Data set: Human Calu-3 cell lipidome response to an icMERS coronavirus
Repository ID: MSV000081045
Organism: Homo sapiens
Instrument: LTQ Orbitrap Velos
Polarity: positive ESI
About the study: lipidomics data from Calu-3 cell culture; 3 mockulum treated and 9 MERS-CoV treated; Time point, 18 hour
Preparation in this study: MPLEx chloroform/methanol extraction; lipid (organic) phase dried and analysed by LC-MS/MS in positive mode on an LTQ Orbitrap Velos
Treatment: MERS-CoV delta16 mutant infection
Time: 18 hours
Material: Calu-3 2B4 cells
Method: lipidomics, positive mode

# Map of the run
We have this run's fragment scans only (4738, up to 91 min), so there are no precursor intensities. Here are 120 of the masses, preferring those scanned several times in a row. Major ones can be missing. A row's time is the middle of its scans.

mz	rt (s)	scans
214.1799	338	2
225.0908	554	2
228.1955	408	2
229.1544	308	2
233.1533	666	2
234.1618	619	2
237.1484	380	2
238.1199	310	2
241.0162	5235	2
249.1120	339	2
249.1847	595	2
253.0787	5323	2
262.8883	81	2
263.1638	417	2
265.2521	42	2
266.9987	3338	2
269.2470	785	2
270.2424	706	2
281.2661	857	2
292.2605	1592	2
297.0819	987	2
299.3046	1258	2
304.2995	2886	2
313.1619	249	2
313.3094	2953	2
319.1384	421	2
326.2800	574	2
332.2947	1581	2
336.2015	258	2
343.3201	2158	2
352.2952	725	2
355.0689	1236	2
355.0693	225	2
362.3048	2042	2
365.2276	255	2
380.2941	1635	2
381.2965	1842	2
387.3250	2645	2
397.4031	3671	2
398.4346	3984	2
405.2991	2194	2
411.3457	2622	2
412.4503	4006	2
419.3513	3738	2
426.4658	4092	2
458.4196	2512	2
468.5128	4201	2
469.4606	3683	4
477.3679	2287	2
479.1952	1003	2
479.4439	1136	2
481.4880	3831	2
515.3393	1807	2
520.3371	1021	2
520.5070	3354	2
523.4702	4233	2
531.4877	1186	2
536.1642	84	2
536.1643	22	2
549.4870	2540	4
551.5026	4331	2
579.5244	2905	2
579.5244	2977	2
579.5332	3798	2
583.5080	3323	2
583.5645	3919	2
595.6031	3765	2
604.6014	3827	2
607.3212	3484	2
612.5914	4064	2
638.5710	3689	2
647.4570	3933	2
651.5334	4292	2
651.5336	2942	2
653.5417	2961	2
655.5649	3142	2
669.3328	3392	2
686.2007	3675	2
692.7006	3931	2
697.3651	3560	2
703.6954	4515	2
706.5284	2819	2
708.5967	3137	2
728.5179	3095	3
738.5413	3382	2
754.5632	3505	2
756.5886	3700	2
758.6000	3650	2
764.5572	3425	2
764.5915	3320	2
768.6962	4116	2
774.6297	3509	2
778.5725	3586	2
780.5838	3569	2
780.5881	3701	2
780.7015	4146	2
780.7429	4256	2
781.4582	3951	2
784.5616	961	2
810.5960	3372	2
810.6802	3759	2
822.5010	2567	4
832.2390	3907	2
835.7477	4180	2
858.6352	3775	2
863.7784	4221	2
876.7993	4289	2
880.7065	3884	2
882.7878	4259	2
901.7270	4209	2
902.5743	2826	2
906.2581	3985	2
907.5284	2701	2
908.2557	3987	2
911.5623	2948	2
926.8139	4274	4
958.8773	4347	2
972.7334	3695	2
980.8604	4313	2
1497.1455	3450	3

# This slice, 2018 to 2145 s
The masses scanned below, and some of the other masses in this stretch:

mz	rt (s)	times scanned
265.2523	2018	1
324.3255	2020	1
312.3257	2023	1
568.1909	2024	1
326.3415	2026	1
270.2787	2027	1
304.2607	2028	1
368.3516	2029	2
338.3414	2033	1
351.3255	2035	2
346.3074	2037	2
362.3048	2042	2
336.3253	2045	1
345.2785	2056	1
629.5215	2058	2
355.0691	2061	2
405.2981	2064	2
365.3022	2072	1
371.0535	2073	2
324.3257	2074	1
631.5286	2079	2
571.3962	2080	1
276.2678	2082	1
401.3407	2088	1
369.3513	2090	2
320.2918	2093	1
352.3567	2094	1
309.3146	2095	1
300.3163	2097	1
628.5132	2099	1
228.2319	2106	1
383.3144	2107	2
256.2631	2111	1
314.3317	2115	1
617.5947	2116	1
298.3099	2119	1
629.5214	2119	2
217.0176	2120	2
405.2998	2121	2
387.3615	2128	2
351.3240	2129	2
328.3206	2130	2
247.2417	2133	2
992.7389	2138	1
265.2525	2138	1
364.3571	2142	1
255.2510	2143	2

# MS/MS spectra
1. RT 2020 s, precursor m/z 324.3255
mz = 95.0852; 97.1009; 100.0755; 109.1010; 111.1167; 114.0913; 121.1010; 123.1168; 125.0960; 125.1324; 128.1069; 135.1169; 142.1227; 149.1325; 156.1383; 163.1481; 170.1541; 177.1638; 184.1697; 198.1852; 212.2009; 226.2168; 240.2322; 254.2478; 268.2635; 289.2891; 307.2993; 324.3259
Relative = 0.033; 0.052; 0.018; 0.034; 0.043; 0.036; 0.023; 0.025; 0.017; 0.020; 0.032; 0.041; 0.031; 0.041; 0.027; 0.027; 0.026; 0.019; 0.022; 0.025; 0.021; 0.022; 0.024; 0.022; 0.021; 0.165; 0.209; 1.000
Likely formula C21H41NO ([M+H]+, ion C21H42NO+). Class: Fatty Acyls.
Peak assignments: 95.0852 C7H11+; 97.1009 C7H13+; 100.0755 C5H10NO+; 109.1010 C8H13+; 111.1167 C8H15+; 114.0913 C6H12NO+; 121.1010 C9H13+; 123.1168 C9H15+; 125.0960 C8H13O+; 125.1324 C9H17+; 128.1069 C7H14NO+; 135.1169 C10H15+; 142.1227 C8H16NO+; 149.1325 C11H17+; 156.1383 C9H18NO+; 163.1481 C12H19+; 170.1541 C10H20NO+; 177.1638 C13H21+; 184.1697 C11H22NO+; 198.1852 C12H24NO+; 212.2009 C13H26NO+; 226.2168 C14H28NO+; 240.2322 C15H30NO+; 254.2478 C16H32NO+; 268.2635 C17H34NO+; 289.2891 C21H37+; 307.2993 C21H39O+; 324.3259 precursor

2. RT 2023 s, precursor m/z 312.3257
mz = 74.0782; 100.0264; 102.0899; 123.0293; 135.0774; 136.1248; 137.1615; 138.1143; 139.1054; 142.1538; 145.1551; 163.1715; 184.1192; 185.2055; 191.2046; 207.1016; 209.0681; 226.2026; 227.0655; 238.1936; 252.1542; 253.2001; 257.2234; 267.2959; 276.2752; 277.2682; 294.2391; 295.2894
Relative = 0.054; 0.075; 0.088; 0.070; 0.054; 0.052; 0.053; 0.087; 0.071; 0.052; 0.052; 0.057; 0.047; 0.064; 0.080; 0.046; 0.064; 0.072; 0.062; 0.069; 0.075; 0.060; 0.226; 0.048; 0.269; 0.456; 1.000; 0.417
Composition C20H42NO+; not identified further. This scan alone may not settle the call.

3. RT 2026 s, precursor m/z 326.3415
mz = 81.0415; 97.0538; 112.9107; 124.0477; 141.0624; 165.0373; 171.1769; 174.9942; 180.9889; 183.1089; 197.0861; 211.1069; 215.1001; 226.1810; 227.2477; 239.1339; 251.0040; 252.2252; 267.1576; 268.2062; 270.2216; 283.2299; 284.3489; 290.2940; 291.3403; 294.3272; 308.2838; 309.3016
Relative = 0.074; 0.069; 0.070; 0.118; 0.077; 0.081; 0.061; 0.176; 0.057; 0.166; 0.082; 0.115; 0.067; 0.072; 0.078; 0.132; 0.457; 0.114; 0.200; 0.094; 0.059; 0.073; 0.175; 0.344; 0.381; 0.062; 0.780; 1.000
Best ion formula, uncertain: C21H44NO+. Much of the strong signal is not assigned to this ion.

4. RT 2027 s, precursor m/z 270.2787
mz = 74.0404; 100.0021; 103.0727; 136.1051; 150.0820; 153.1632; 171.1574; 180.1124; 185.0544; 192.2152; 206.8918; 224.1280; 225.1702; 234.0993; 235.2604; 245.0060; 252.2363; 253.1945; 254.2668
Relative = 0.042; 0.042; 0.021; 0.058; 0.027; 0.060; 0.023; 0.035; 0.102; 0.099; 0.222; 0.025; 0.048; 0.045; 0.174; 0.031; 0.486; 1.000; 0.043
Best ion formula, uncertain: C17H36NO+. Much of the strong signal is not assigned to this ion.

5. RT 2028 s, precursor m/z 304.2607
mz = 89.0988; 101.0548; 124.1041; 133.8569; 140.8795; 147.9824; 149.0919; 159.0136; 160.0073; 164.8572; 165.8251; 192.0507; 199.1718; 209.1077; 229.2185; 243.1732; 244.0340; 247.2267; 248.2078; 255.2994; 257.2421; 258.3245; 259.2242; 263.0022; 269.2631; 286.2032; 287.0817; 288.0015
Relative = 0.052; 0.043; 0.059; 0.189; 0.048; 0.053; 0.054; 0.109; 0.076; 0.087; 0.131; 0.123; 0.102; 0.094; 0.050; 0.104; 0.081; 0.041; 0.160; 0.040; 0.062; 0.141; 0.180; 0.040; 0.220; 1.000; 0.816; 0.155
Best ion formula, uncertain: C18H35NNaO+. Another ion of the same compound would help confirm this. Much of the strong signal is not assigned to this ion.

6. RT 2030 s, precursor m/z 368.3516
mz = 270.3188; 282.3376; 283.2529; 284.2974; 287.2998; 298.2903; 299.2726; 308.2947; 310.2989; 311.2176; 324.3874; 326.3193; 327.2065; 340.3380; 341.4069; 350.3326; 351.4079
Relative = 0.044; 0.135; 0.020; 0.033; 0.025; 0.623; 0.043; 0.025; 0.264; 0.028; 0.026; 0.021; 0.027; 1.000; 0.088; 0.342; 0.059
Best ion formula, uncertain: C23H46NO2+. Much of the strong signal is not assigned to this ion.

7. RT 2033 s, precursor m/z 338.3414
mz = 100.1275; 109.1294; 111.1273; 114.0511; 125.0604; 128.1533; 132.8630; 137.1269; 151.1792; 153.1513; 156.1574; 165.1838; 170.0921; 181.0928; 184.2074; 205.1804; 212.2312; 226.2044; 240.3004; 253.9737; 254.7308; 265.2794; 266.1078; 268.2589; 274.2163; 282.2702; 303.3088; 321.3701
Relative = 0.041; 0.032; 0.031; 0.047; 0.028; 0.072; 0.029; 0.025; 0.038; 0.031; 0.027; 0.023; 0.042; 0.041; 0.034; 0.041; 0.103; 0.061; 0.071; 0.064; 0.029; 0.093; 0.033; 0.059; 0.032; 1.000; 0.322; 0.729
Best ion formula, uncertain: C22H44NO+. This scan alone may not settle the call. Much of the strong signal is not assigned to this ion.

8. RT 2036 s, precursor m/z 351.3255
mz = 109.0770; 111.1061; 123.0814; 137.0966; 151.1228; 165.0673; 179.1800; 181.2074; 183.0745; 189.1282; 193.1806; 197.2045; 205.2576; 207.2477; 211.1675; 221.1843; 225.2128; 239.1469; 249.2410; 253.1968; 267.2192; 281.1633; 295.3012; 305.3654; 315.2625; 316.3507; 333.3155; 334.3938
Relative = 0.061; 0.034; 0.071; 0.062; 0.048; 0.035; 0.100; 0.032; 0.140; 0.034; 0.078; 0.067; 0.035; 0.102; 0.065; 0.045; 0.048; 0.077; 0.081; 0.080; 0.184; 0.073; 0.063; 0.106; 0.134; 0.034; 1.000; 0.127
Best ion formula, uncertain: C23H43O2+.
Peak assignments: 137.0966 C9H13O+; 179.1800 C13H23+; 333.3155 C23H41O+

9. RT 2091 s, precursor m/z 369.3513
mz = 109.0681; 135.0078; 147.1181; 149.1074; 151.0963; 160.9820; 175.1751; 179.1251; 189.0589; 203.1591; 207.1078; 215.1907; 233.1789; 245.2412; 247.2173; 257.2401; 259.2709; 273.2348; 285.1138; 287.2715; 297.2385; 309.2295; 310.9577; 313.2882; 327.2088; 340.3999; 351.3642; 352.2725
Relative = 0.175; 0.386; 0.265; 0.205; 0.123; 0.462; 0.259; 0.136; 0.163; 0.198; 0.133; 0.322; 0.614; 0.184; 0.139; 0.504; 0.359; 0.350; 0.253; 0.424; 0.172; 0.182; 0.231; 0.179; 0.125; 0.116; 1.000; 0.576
Composition C27H45+; not identified further. This scan alone may not settle the call. Much of the strong signal is not assigned to this ion.

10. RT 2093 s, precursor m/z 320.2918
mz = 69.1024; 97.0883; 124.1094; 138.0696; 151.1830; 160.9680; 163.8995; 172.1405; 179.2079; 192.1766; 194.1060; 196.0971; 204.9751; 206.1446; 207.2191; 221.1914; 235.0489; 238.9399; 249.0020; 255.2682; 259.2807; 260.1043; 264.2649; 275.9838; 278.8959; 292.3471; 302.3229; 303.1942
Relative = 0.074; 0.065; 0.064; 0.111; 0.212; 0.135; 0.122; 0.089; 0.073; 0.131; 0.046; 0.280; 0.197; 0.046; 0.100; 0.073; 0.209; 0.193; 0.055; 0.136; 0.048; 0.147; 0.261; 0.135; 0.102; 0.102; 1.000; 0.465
Best ion formula, uncertain: C19H39NNaO+. Another ion of the same compound would help confirm this. Much of the strong signal is not assigned to this ion.

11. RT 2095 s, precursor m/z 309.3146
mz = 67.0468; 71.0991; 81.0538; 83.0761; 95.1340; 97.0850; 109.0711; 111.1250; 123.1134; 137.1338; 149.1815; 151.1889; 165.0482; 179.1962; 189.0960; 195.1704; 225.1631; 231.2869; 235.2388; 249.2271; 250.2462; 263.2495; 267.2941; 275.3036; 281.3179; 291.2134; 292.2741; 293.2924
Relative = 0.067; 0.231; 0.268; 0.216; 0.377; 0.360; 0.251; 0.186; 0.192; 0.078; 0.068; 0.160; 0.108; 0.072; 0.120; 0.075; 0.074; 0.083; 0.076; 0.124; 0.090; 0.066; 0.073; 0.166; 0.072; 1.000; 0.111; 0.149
Composition C21H41O+; not identified further. This scan alone may not settle the call. Much of the strong signal is not assigned to this ion.

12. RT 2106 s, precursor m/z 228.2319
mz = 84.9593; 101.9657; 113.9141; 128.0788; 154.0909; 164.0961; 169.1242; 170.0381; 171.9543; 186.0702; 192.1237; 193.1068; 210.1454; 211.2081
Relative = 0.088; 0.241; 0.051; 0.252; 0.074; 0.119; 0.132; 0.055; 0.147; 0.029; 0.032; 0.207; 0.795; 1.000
Best ion formula, uncertain: C14H30NO+. This scan alone may not settle the call. Much of the strong signal is not assigned to this ion.

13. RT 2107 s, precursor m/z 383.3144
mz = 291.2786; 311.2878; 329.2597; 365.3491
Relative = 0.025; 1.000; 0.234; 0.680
Composition C23H43O4+; not identified further. This scan alone may not settle the call. Much of the strong signal is not assigned to this ion.

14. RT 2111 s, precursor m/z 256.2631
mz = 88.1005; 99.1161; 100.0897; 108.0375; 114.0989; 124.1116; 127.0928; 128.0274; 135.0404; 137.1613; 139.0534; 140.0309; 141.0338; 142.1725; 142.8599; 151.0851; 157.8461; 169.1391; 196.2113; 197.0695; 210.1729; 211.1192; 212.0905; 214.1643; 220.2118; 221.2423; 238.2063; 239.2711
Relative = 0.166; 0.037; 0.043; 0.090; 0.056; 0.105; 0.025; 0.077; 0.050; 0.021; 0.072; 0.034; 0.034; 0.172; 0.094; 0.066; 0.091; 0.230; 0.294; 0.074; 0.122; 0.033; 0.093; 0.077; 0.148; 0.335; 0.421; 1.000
Best ion formula, uncertain: C16H34NO+. This scan alone may not settle the call. Much of the strong signal is not assigned to this ion.

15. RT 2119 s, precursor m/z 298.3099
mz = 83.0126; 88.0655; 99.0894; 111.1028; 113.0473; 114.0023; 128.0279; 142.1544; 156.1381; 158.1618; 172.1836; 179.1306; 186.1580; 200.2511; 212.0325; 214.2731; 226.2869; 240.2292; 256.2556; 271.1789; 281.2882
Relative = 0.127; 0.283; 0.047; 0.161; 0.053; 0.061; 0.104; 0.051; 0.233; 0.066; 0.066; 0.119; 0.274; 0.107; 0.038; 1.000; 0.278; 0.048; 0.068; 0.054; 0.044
Composition C19H40NO+; not identified further.

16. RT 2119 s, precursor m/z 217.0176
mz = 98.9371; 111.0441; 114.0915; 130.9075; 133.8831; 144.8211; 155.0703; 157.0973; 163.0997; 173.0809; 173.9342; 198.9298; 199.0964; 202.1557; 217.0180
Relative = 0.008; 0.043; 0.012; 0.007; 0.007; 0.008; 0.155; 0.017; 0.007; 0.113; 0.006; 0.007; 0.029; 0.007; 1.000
By mass alone: 111.0441 C6H7O2+. Formula: undetermined. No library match.

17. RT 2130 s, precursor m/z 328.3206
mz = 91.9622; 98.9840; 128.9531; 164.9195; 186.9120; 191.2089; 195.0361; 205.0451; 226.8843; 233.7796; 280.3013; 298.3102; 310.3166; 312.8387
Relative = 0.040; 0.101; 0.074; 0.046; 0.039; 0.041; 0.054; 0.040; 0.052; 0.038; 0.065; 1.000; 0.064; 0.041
Best ion formula, uncertain: C20H42NO2+. This scan alone may not settle the call.
Peak assignments: 298.3102 C19H40NO+

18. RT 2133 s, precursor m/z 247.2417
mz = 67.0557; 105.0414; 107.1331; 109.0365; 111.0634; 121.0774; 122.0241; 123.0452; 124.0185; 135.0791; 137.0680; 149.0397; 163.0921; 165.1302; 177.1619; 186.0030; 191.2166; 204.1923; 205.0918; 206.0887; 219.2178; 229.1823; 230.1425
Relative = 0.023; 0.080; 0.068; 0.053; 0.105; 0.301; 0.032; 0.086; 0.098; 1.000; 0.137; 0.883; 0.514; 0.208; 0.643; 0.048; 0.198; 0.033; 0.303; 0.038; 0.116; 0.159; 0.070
Composition C18H31+; not identified further. This scan alone may not settle the call. Much of the strong signal is not assigned to this ion.

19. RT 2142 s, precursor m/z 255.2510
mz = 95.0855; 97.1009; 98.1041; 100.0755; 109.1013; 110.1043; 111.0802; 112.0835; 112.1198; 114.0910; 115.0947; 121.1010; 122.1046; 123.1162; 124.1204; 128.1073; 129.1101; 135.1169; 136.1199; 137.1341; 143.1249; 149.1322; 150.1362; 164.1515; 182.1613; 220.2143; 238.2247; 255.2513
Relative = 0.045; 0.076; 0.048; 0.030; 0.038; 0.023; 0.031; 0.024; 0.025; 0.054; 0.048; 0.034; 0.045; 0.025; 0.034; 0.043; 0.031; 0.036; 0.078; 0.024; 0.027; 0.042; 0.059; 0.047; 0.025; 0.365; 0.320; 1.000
Composition C16H32NO+; not identified further. The selected precursor is its M+1 isotope peak.

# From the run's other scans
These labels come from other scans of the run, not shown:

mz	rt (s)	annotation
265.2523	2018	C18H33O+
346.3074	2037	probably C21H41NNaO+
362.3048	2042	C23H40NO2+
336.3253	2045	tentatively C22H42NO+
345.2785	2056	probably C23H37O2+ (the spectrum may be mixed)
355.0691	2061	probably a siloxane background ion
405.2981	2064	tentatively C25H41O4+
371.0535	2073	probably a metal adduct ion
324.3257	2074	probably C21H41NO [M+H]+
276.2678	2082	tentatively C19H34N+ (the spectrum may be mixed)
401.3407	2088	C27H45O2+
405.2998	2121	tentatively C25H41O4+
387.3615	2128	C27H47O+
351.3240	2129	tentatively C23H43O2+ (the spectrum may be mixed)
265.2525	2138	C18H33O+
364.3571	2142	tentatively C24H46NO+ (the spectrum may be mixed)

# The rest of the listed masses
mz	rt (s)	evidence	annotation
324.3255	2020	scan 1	probably C21H41NO [M+H]+
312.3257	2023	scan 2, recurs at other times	probably C20H42NO+ (perhaps background, or a peak's tail)
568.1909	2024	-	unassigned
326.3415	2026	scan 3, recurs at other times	tentatively C21H44NO+ (the spectrum may be mixed) (perhaps background, or a peak's tail)
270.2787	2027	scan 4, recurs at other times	tentatively C17H36NO+ (the spectrum may be mixed) (perhaps background, or a peak's tail)
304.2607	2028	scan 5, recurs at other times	tentatively C18H35NNaO+ (the spectrum may be mixed) (perhaps background, or a peak's tail)
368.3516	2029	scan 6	tentatively C23H46NO2+ (the spectrum may be mixed)
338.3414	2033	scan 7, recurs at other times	tentatively C22H44NO+ (the spectrum may be mixed) (perhaps background, or a peak's tail)
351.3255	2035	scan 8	tentatively C23H43O2+
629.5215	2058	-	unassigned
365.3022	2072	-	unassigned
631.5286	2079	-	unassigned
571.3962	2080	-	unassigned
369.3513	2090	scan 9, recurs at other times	probably C27H45+ (the spectrum may be mixed) (perhaps background, or a peak's tail)
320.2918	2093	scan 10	tentatively C19H39NNaO+ (the spectrum may be mixed)
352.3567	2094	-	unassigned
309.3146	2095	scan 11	probably C21H41O+ (the spectrum may be mixed)
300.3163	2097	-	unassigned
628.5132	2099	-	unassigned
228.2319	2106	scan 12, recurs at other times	tentatively C14H30NO+ (the spectrum may be mixed) (perhaps background, or a peak's tail)
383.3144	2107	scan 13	probably C23H43O4+ (the spectrum may be mixed)
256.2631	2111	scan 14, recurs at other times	tentatively C16H34NO+ (the spectrum may be mixed) (perhaps background, or a peak's tail)
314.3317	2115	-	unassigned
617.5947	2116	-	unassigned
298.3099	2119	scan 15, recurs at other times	probably C19H40NO+ (perhaps background, or a peak's tail)
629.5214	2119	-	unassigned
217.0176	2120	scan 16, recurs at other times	unassigned (perhaps background, or a peak's tail)
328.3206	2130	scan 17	tentatively C20H42NO2+
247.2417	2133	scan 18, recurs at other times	probably C18H31+ (the spectrum may be mixed) (perhaps background, or a peak's tail)
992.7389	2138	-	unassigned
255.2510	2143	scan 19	perhaps an isotope peak of C16H32NO+